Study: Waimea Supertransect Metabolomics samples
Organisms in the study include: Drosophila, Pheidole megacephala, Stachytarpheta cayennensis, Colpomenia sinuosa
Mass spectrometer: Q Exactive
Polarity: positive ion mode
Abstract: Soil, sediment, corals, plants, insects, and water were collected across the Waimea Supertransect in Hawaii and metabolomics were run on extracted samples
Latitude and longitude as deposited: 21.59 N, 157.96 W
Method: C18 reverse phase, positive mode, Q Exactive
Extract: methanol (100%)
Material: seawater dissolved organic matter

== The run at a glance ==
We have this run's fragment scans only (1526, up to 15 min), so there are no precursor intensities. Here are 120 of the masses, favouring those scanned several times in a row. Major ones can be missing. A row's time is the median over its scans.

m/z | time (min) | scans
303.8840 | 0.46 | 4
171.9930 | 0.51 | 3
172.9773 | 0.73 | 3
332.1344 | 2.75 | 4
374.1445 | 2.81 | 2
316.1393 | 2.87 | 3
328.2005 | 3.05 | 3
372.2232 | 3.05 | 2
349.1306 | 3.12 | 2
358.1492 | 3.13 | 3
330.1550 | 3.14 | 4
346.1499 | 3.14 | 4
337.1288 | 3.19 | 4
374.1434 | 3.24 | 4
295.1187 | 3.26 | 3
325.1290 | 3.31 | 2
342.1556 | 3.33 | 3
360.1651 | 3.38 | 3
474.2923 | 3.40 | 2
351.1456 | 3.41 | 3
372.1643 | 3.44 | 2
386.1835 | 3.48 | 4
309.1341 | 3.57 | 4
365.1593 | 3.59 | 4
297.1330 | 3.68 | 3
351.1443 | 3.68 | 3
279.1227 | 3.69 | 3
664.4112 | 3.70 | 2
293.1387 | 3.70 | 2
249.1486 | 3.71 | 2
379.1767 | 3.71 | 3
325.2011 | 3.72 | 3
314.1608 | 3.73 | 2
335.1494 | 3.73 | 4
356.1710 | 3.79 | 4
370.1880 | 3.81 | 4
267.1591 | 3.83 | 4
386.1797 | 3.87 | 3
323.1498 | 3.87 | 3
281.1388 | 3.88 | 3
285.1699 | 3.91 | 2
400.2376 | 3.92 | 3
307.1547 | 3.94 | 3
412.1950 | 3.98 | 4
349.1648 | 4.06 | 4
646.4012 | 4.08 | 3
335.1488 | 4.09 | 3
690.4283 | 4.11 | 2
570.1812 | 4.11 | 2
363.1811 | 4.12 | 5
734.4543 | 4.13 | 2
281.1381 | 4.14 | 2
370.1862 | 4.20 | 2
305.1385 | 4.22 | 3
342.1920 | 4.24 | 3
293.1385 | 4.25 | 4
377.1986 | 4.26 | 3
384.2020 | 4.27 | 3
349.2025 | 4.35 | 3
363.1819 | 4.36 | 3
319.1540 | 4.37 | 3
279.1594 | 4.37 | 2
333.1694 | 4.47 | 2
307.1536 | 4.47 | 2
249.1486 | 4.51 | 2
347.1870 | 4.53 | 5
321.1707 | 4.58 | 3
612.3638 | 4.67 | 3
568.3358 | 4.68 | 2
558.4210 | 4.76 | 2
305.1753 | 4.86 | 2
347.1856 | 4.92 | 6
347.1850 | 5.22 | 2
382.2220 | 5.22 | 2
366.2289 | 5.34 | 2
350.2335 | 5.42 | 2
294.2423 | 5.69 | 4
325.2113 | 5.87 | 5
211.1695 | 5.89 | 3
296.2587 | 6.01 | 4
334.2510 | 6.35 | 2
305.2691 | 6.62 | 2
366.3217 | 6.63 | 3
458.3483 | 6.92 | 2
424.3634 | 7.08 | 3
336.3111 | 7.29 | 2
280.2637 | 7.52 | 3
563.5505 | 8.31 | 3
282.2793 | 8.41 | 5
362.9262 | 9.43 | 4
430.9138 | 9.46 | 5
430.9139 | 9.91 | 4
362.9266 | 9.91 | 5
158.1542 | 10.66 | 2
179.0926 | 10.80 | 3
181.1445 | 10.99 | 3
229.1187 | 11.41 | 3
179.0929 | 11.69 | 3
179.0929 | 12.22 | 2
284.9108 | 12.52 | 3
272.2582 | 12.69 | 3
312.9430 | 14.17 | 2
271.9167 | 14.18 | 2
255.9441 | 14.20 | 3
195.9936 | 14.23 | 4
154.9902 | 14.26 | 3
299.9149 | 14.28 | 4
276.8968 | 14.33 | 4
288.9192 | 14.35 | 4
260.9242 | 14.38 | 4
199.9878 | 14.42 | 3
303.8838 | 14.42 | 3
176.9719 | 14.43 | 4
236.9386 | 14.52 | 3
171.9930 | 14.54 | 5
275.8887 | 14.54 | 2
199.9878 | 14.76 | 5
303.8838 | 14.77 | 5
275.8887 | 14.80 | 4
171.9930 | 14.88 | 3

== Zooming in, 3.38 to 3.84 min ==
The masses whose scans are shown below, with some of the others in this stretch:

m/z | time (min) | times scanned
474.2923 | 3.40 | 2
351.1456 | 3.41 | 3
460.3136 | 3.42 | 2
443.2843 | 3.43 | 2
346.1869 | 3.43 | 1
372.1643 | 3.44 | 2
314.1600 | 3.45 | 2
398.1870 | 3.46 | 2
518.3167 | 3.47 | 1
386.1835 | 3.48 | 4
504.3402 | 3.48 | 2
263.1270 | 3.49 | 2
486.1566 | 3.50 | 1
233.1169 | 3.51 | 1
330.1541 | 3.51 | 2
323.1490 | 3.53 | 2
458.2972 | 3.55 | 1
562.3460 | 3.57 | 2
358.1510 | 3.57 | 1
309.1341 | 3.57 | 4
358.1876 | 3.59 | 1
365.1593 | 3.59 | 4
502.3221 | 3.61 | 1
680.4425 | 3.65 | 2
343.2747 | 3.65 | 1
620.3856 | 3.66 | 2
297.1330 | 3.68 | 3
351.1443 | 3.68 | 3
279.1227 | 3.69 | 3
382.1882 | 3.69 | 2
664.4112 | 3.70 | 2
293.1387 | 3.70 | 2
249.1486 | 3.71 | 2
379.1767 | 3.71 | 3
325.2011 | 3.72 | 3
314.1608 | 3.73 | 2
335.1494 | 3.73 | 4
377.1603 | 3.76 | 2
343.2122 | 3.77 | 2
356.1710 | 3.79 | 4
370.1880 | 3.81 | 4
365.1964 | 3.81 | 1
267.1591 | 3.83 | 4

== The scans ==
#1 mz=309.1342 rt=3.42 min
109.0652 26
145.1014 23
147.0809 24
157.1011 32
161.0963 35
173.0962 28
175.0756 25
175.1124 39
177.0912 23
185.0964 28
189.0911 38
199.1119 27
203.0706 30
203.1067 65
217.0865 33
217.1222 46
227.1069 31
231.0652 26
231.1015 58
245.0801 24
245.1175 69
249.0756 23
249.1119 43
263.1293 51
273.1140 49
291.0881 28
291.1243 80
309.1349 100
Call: C16H21O6+; most likely C16H20O6 as [M+H]+. No structure assigned. Estimated probability 0.78.
Assigned peaks:
  109.0652 C7H9O+
  145.1014 C11H13+
  147.0809 C10H11O+
  157.1011 C12H13+
  161.0963 C11H13O+
  173.0962 C12H13O+
  175.0756 C11H11O2+
  175.1124 C12H15O+
  177.0912 C11H13O2+
  185.0964 C13H13O+
  189.0911 C12H13O2+
  199.1119 C14H15O+
  203.0706 C12H11O3+
  203.1067 C13H15O2+
  217.0865 C13H13O3+
  217.1222 C14H17O2+
  227.1069 C15H15O2+
  231.0652 C13H11O4+
  231.1015 C14H15O3+
  245.1175 C15H17O3+
  249.0756 C13H13O5+
  249.1119 C14H17O4+
  263.1293 C15H19O4+
  273.1140 C16H17O4+
  291.1243 C16H19O5+
  309.1349 precursor

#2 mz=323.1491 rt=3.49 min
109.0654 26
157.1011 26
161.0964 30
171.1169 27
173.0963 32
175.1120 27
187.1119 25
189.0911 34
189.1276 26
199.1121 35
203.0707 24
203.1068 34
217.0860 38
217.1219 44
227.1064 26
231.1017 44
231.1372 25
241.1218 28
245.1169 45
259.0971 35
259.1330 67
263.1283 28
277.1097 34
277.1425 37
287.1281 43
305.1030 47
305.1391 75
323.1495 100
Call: C17H23O6+; most likely C17H22O6 as [M+H]+. No structure assigned. Estimated probability 0.83.
Assigned peaks:
  109.0654 C7H9O+
  157.1011 C12H13+
  161.0964 C11H13O+
  171.1169 C13H15+
  173.0963 C12H13O+
  175.1120 C12H15O+
  187.1119 C13H15O+
  189.0911 C12H13O2+
  189.1276 C13H17O+
  199.1121 C14H15O+
  203.0707 C12H11O3+
  203.1068 C13H15O2+
  217.0860 C13H13O3+
  227.1064 C15H15O2+
  231.1017 C14H15O3+
  259.0971 C15H15O4+
  259.1330 C16H19O3+
  263.1283 C15H19O4+
  277.1097 C15H17O5+
  287.1281 C17H19O4+
  305.1391 C17H21O5+
  323.1495 precursor

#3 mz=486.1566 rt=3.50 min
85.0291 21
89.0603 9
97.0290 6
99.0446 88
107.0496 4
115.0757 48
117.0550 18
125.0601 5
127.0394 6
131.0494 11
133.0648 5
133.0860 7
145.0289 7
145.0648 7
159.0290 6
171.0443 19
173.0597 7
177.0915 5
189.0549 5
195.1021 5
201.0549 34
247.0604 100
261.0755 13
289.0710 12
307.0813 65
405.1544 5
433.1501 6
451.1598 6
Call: Small ions: 117.0550 C5H9O3+, 99.0446 C5H7O2+, 97.0290 C5H5O2+, 89.0603 C4H9O2+, 85.0291 C4H5O2+. Candidate ion formulas, none certain: C28H24NO7+, score 0.23; C23H29NNaO7S+, score 0.10.

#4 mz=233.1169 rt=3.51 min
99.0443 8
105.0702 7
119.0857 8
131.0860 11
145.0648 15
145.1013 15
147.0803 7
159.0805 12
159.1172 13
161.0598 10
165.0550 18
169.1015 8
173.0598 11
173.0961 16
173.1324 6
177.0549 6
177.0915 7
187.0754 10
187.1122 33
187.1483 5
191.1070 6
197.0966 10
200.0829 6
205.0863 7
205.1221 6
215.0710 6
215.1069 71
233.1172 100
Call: Composition C14H17O3+; not identified further. Estimated probability 1.00.
Assigned peaks:
  99.0443 C5H7O2+
  105.0702 C8H9+
  119.0857 C9H11+
  131.0860 C10H11+
  145.0648 C10H9O+
  145.1013 C11H13+
  147.0803 C10H11O+
  159.0805 C11H11O+
  159.1172 C12H15+
  161.0598 C10H9O2+
  165.0550 C9H9O3+
  169.1015 C13H13+
  173.0598 C11H9O2+
  173.0961 C12H13O+
  177.0549 C10H9O3+
  177.0915 C11H13O2+
  187.0754 C12H11O2+
  187.1122 C13H15O+
  191.1070 C12H15O2+
  197.0966 C14H13O+
  205.0863 C12H13O3+
  205.1221 C13H17O2+
  215.1069 C14H15O2+
  233.1172 precursor

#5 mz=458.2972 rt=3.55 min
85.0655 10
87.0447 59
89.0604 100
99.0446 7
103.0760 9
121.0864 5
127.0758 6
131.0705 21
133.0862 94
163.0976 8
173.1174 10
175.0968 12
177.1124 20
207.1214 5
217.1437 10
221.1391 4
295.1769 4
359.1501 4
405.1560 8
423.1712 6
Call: C20H44NO10+; most likely C20H40O10 as [M+NH4]+. No structure assigned. Estimated probability 0.96.
Assigned peaks:
  85.0655 C5H9O+
  87.0447 C4H7O2+
  89.0604 C4H9O2+
  99.0446 C5H7O2+
  103.0760 C5H11O2+
  121.0864 C5H13O3+
  127.0758 C7H11O2+
  131.0705 C6H11O3+
  133.0862 C6H13O3+
  163.0976 C7H15O4+
  173.1174 C9H17O3+
  175.0968 C8H15O4+
  177.1124 C8H17O4+
  217.1437 C11H21O4+
  221.1391 C10H21O5+
  295.1769 C13H27O7+

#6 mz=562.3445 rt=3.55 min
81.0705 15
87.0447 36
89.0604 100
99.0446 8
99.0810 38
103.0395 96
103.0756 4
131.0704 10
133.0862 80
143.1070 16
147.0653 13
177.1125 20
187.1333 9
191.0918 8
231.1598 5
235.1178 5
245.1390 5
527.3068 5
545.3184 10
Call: C24H52NO13+; most likely C24H48O13 as [M+NH4]+. No structure assigned. Estimated probability 0.99.
Assigned peaks:
  81.0705 C6H9+
  87.0447 C4H7O2+
  89.0604 C4H9O2+
  99.0446 C5H7O2+
  99.0810 C6H11O+
  103.0395 C4H7O3+
  103.0756 C5H11O2+
  131.0704 C6H11O3+
  133.0862 C6H13O3+
  143.1070 C8H15O2+
  147.0653 C6H11O4+
  177.1125 C8H17O4+
  187.1333 C10H19O3+
  191.0918 C8H15O5+
  231.1598 C12H23O4+
  235.1178 C10H19O6+
  245.1390 C12H21O5+
  527.3068 C24H47O12+
  545.3184 C24H49O13+

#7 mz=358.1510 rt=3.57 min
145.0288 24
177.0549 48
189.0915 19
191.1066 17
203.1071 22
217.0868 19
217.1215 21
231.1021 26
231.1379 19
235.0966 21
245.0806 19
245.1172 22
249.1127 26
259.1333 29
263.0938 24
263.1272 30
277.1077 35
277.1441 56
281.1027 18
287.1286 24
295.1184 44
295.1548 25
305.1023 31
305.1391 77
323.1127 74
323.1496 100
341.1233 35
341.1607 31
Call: C16H24NO8+; most likely C16H20O8 as [M+NH4]+. No structure assigned. Estimated probability 0.96.
Assigned peaks:
  145.0288 C9H5O2+
  177.0549 C10H9O3+
  189.0915 C12H13O2+
  191.1066 C12H15O2+
  203.1071 C13H15O2+
  217.0868 C13H13O3+
  231.1021 C14H15O3+
  231.1379 C15H19O2+
  235.0966 C13H15O4+
  245.0806 C14H13O4+
  245.1172 C15H17O3+
  249.1127 C14H17O4+
  263.0938 C14H15O5+
  277.1077 C15H17O5+
  281.1027 C14H17O6+
  295.1184 C15H19O6+
  305.1023 C16H17O6+
  323.1127 C16H19O7+
  341.1233 C16H21O8+

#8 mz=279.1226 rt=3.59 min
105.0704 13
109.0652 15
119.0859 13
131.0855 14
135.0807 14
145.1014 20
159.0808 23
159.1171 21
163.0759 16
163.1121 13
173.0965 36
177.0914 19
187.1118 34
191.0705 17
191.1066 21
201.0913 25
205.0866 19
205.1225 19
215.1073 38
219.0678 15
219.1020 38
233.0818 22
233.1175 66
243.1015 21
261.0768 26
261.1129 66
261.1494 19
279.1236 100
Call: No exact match. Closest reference: a known compound, CC(C(=O)O)=C1CCC2(C)CCC(=O)C(C)C2C1=O ([M+H]+ 265.1434), shifted by +13.9793 (+O -H2). Formula C15H18O5, [M+H]+. Treat the relationship as a lead only.
Assigned peaks:
  105.0704 C8H9+
  109.0652 C7H9O+
  119.0859 C9H11+
  131.0855 C10H11+
  135.0807 C9H11O+
  145.1014 C11H13+
  159.0808 C11H11O+
  159.1171 C12H15+
  163.0759 C10H11O2+
  163.1121 C11H15O+
  173.0965 C12H13O+
  177.0914 C11H13O2+
  187.1118 C13H15O+
  191.0705 C11H11O3+
  191.1066 C12H15O2+
  205.0866 C12H13O3+
  205.1225 C13H17O2+
  215.1073 C14H15O2+
  219.1020 C13H15O3+
  233.1175 C14H17O3+
  243.1015 C15H15O3+
  261.1129 C15H17O4+
  279.1236 precursor

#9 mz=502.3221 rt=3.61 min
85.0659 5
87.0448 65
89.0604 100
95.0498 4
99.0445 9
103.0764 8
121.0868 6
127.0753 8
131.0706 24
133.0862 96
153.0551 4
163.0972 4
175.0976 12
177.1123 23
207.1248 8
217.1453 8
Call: Composition C22H48NO11+; not identified further. Estimated probability 1.00.
Structure candidates, most likely first:
  NCCOCCOCCOCCOCCOCCOCCOCCOCCOCCOCCO as [M+H]+, p=0.14
  C=COCCOCCOCCOCCOCCOCCOCCOCCOCCOCCO as [M+NH4]+, p=0.14
  1,4,7,10,13,16,19,22,25,28,31-undecaoxacyclotritriacontane, C1COCCOCCOCCOCCOCCOCCOCCOCCOCCOCCO1 as [M+NH4]+, p=0.06
  CC(C)(C)OC(=O)COCCOCCOCCOCCOCCOCCOCCOCCO as [M+NH4]+, p=0.03
  other, p=0.63
Assigned peaks:
  85.0659 C5H9O+
  87.0448 C4H7O2+
  89.0604 C4H9O2+
  95.0498 C6H7O+
  99.0445 C5H7O2+
  103.0764 C5H11O2+
  121.0868 C5H13O3+
  127.0753 C7H11O2+
  131.0706 C6H11O3+
  133.0862 C6H13O3+
  153.0551 C8H9O3+
  163.0972 C7H15O4+
  175.0976 C8H15O4+
  177.1123 C8H17O4+
  207.1248 C9H19O5+
  217.1453 C11H21O4+

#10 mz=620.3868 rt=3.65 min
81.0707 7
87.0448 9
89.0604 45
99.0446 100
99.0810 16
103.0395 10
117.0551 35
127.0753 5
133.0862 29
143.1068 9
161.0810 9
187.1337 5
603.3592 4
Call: C27H58NO14+; most likely C27H54O14 as [M+NH4]+. No structure assigned. Estimated probability 0.99.
Assigned peaks:
  81.0707 C6H9+
  87.0448 C4H7O2+
  89.0604 C4H9O2+
  99.0446 C5H7O2+
  99.0810 C6H11O+
  103.0395 C4H7O3+
  117.0551 C5H9O3+
  127.0753 C7H11O2+
  133.0862 C6H13O3+
  143.1068 C8H15O2+
  161.0810 C7H13O4+
  187.1337 C10H19O3+
  603.3592 C27H55O14+

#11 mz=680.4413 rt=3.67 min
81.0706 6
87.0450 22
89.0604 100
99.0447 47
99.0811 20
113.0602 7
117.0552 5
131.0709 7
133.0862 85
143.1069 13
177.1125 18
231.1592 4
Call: C30H66NO15+; most likely C30H62O15 as [M+NH4]+. No structure assigned. Estimated probability 0.96. Class: Organooxygen compounds.
Structure candidates for C30H62O15 [M+NH4]+, most likely first:
  CCC(COCCOCCOCCOCCO)(COCCOCCOCCOCCO)COCCOCCOCCOCCO (in silico), p=0.10
  OCCOCCOCCOCCOCCOCCOCCCCOCCOCCOCCOCCOCCOCCOCCO, p=0.04
  other, p=0.86
Assigned peaks:
  81.0706 C6H9+
  87.0450 C4H7O2+
  89.0604 C4H9O2+
  99.0447 C5H7O2+
  99.0811 C6H11O+
  113.0602 C6H9O2+
  117.0552 C5H9O3+
  131.0709 C6H11O3+
  133.0862 C6H13O3+
  143.1069 C8H15O2+
  177.1125 C8H17O4+
  231.1592 C12H23O4+

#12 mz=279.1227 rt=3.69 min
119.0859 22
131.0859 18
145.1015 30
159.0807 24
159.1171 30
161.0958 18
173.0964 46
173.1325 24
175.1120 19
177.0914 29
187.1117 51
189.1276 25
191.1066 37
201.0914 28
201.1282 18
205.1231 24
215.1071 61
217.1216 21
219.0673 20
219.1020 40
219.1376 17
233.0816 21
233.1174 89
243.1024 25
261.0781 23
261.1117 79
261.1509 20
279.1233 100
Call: Composition C15H19O5+; not identified further. Estimated probability 1.00.
Assigned peaks:
  119.0859 C9H11+
  131.0859 C10H11+
  145.1015 C11H13+
  159.0807 C11H11O+
  159.1171 C12H15+
  173.0964 C12H13O+
  173.1325 C13H17+
  175.1120 C12H15O+
  177.0914 C11H13O2+
  187.1117 C13H15O+
  189.1276 C13H17O+
  191.1066 C12H15O2+
  201.0914 C13H13O2+
  201.1282 C14H17O+
  205.1231 C13H17O2+
  215.1071 C14H15O2+
  219.0673 C12H11O4+
  219.1020 C13H15O3+
  233.0816 C13H13O4+
  233.1174 C14H17O3+
  243.1024 C15H15O3+
  279.1233 precursor

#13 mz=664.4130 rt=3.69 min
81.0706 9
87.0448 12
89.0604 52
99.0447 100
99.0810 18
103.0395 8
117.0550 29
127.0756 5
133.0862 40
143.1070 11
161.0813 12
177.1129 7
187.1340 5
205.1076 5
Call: C29H62NO15+; most likely C29H58O15 as [M+NH4]+. No structure assigned. Estimated probability 0.96.
Assigned peaks:
  81.0706 C6H9+
  87.0448 C4H7O2+
  89.0604 C4H9O2+
  99.0447 C5H7O2+
  99.0810 C6H11O+
  103.0395 C4H7O3+
  117.0550 C5H9O3+
  127.0756 C7H11O2+
  133.0862 C6H13O3+
  143.1070 C8H15O2+
  161.0813 C7H13O4+
  177.1129 C8H17O4+
  187.1340 C10H19O3+
  205.1076 C9H17O5+

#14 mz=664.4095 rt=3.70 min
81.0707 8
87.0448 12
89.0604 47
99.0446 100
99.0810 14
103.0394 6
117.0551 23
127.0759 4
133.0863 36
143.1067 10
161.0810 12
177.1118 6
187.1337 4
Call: C29H62NO15+; most likely C29H58O15 as [M+NH4]+. No structure assigned. Estimated probability 0.96.
Assigned peaks:
  81.0707 C6H9+
  87.0448 C4H7O2+
  89.0604 C4H9O2+
  99.0446 C5H7O2+
  99.0810 C6H11O+
  103.0394 C4H7O3+
  117.0551 C5H9O3+
  127.0759 C7H11O2+
  133.0863 C6H13O3+
  143.1067 C8H15O2+
  161.0810 C7H13O4+
  187.1337 C10H19O3+

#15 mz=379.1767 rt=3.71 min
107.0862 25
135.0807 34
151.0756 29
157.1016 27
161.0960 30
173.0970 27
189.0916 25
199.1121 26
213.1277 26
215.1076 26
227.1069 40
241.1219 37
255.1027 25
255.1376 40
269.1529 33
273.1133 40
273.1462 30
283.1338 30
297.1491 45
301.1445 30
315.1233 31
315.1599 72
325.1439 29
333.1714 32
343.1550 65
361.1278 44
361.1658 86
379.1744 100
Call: C20H27O7+; most likely C20H26O7 as [M+H]+. No structure assigned. Estimated probability 0.94.
Assigned peaks:
  107.0862 C8H11+
  135.0807 C9H11O+
  151.0756 C9H11O2+
  157.1016 C12H13+
  161.0960 C11H13O+
  173.0970 C12H13O+
  189.0916 C12H13O2+
  199.1121 C14H15O+
  213.1277 C15H17O+
  215.1076 C14H15O2+
  227.1069 C15H15O2+
  273.1133 C16H17O4+
  283.1338 C18H19O3+
  297.1491 C19H21O3+
  301.1445 C18H21O4+
  315.1233 C18H19O5+
  315.1599 C19H23O4+
  325.1439 C20H21O4+
  333.1714 C19H25O5+
  343.1550 C20H23O5+
  361.1658 C20H25O6+
  379.1744 precursor

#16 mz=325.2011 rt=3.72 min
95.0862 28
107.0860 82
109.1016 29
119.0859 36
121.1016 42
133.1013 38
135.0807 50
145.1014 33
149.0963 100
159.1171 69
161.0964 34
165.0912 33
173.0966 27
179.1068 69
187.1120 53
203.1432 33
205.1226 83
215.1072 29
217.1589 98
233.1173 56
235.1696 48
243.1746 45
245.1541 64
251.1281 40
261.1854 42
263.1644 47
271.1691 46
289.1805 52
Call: Composition C18H29O5+; not identified further. Estimated probability 1.00.
Assigned peaks:
  95.0862 C7H11+
  107.0860 C8H11+
  109.1016 C8H13+
  119.0859 C9H11+
  121.1016 C9H13+
  133.1013 C10H13+
  135.0807 C9H11O+
  145.1014 C11H13+
  149.0963 C10H13O+
  159.1171 C12H15+
  161.0964 C11H13O+
  165.0912 C10H13O2+
  173.0966 C12H13O+
  179.1068 C11H15O2+
  203.1432 C14H19O+
  205.1226 C13H17O2+
  217.1589 C15H21O+
  235.1696 C15H23O2+
  243.1746 C17H23O+
  245.1541 C16H21O2+
  251.1281 C14H19O4+
  261.1854 C17H25O2+
  263.1644 C16H23O3+
  271.1691 C18H23O2+
  289.1805 C18H25O3+

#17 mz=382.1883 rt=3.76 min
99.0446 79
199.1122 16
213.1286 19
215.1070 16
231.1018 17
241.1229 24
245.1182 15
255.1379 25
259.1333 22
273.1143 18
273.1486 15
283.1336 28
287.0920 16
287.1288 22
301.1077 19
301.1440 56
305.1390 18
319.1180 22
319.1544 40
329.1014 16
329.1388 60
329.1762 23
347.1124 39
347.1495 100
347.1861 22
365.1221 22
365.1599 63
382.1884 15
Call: C19H28NO7+; most likely C19H24O7 as [M+NH4]+. No structure assigned. Estimated probability 0.94.
Assigned peaks:
  99.0446 C5H7O2+
  199.1122 C14H15O+
  213.1286 C15H17O+
  215.1070 C14H15O2+
  231.1018 C14H15O3+
  241.1229 C16H17O2+
  245.1182 C15H17O3+
  255.1379 C17H19O2+
  259.1333 C16H19O3+
  273.1143 C16H17O4+
  273.1486 C17H21O3+
  283.1336 C18H19O3+
  287.0920 C16H15O5+
  287.1288 C17H19O4+
  301.1077 C17H17O5+
  301.1440 C18H21O4+
  305.1390 C17H21O5+
  319.1180 C17H19O6+
  319.1544 C18H23O5+
  329.1388 C19H21O5+
  347.1495 C19H23O6+
  365.1599 C19H25O7+
  382.1884 precursor

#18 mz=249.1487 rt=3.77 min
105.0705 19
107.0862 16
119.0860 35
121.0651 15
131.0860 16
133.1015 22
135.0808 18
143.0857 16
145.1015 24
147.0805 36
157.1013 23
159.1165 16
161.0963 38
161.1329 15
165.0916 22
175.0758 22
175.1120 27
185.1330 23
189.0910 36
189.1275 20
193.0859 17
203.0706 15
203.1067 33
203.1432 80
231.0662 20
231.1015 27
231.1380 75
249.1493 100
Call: Composition C15H21O3+; not identified further. Estimated probability 1.00.
Assigned peaks:
  105.0705 C8H9+
  107.0862 C8H11+
  119.0860 C9H11+
  121.0651 C8H9O+
  131.0860 C10H11+
  133.1015 C10H13+
  135.0808 C9H11O+
  143.0857 C11H11+
  145.1015 C11H13+
  147.0805 C10H11O+
  157.1013 C12H13+
  161.0963 C11H13O+
  161.1329 C12H17+
  165.0916 C10H13O2+
  175.0758 C11H11O2+
  175.1120 C12H15O+
  185.1330 C14H17+
  189.0910 C12H13O2+
  189.1275 C13H17O+
  193.0859 C11H13O3+
  203.1067 C13H15O2+
  203.1432 C14H19O+
  231.1380 C15H19O2+
  249.1493 precursor

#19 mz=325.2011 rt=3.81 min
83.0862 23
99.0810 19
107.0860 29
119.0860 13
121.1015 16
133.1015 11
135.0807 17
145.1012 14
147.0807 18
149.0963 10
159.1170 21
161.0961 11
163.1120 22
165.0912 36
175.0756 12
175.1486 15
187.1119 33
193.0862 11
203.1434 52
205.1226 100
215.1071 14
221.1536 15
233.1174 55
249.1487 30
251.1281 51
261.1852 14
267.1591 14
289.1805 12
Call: Composition C18H29O5+; not identified further. Estimated probability 0.99.
Assigned peaks:
  83.0862 C6H11+
  99.0810 C6H11O+
  107.0860 C8H11+
  119.0860 C9H11+
  121.1015 C9H13+
  133.1015 C10H13+
  135.0807 C9H11O+
  145.1012 C11H13+
  147.0807 C10H11O+
  149.0963 C10H13O+
  159.1170 C12H15+
  161.0961 C11H13O+
  163.1120 C11H15O+
  165.0912 C10H13O2+
  175.0756 C11H11O2+
  175.1486 C13H19+
  193.0862 C11H13O3+
  203.1434 C14H19O+
  205.1226 C13H17O2+
  221.1536 C14H21O2+
  249.1487 C15H21O3+
  251.1281 C14H19O4+
  261.1852 C17H25O2+
  267.1591 C15H23O4+
  289.1805 C18H25O3+

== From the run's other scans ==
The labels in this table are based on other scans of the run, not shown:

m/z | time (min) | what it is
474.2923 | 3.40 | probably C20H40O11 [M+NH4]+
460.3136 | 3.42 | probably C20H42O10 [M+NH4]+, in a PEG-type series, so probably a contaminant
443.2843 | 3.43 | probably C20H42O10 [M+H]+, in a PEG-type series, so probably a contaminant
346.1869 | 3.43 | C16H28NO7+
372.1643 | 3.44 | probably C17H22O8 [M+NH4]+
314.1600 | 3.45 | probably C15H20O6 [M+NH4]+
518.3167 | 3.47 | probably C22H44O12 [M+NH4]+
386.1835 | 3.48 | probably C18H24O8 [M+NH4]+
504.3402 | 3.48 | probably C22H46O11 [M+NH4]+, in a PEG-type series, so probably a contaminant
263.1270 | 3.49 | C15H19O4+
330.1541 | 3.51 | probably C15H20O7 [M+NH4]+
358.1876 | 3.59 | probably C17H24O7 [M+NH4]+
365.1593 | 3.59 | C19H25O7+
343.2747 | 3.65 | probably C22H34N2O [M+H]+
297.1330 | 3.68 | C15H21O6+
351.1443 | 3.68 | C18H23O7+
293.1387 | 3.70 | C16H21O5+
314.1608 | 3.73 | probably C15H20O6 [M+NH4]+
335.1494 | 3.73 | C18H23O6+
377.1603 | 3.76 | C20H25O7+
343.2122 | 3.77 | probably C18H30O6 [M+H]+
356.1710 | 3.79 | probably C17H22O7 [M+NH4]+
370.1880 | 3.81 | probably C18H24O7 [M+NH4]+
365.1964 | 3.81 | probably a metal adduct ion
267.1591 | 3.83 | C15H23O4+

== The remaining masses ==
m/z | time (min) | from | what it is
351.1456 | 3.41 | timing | probably [M+H-H2O]+ of the molecule that gives 386.1835 (C18H24O8)
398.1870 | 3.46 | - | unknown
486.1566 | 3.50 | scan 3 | unknown
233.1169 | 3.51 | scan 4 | C14H17O3+
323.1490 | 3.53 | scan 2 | probably C17H22O6 [M+H]+
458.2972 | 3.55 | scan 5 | probably C20H40O10 [M+NH4]+
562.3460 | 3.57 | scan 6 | probably C24H48O13 [M+NH4]+
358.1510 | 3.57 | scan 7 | probably C16H20O8 [M+NH4]+
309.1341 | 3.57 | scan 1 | probably C16H20O6 [M+H]+
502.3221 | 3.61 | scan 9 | C22H48NO11+
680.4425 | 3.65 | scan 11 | probably C30H62O15 [M+NH4]+, in a PEG-type series, so probably a contaminant
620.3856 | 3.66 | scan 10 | probably C27H54O14 [M+NH4]+
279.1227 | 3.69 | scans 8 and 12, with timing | probably [M+H-H2O]+ of the molecule that gives 314.1608 (C15H20O6)
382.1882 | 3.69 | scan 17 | probably C19H24O7 [M+NH4]+
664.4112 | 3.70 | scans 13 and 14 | probably C29H58O15 [M+NH4]+
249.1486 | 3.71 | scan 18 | C15H21O3+
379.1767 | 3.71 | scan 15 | probably C20H26O7 [M+H]+
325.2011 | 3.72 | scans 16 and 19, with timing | probably [M+H-H2O]+ of the molecule that gives 343.2122 (C18H30O6)

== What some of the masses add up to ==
- At 3.48 min, 2 masses probably come from one molecule, C18H24O8: 386.1835 [M+NH4]+ and 351.1456 [M+H-H2O]+.
- At 3.73 min, 2 masses probably come from one molecule, C15H20O6: 314.1608 [M+NH4]+ and 279.1227 [M+H-H2O]+.
- At 3.77 min, 2 masses probably come from one molecule, C18H30O6: 343.2122 [M+H]+ and 325.2011 [M+H-H2O]+.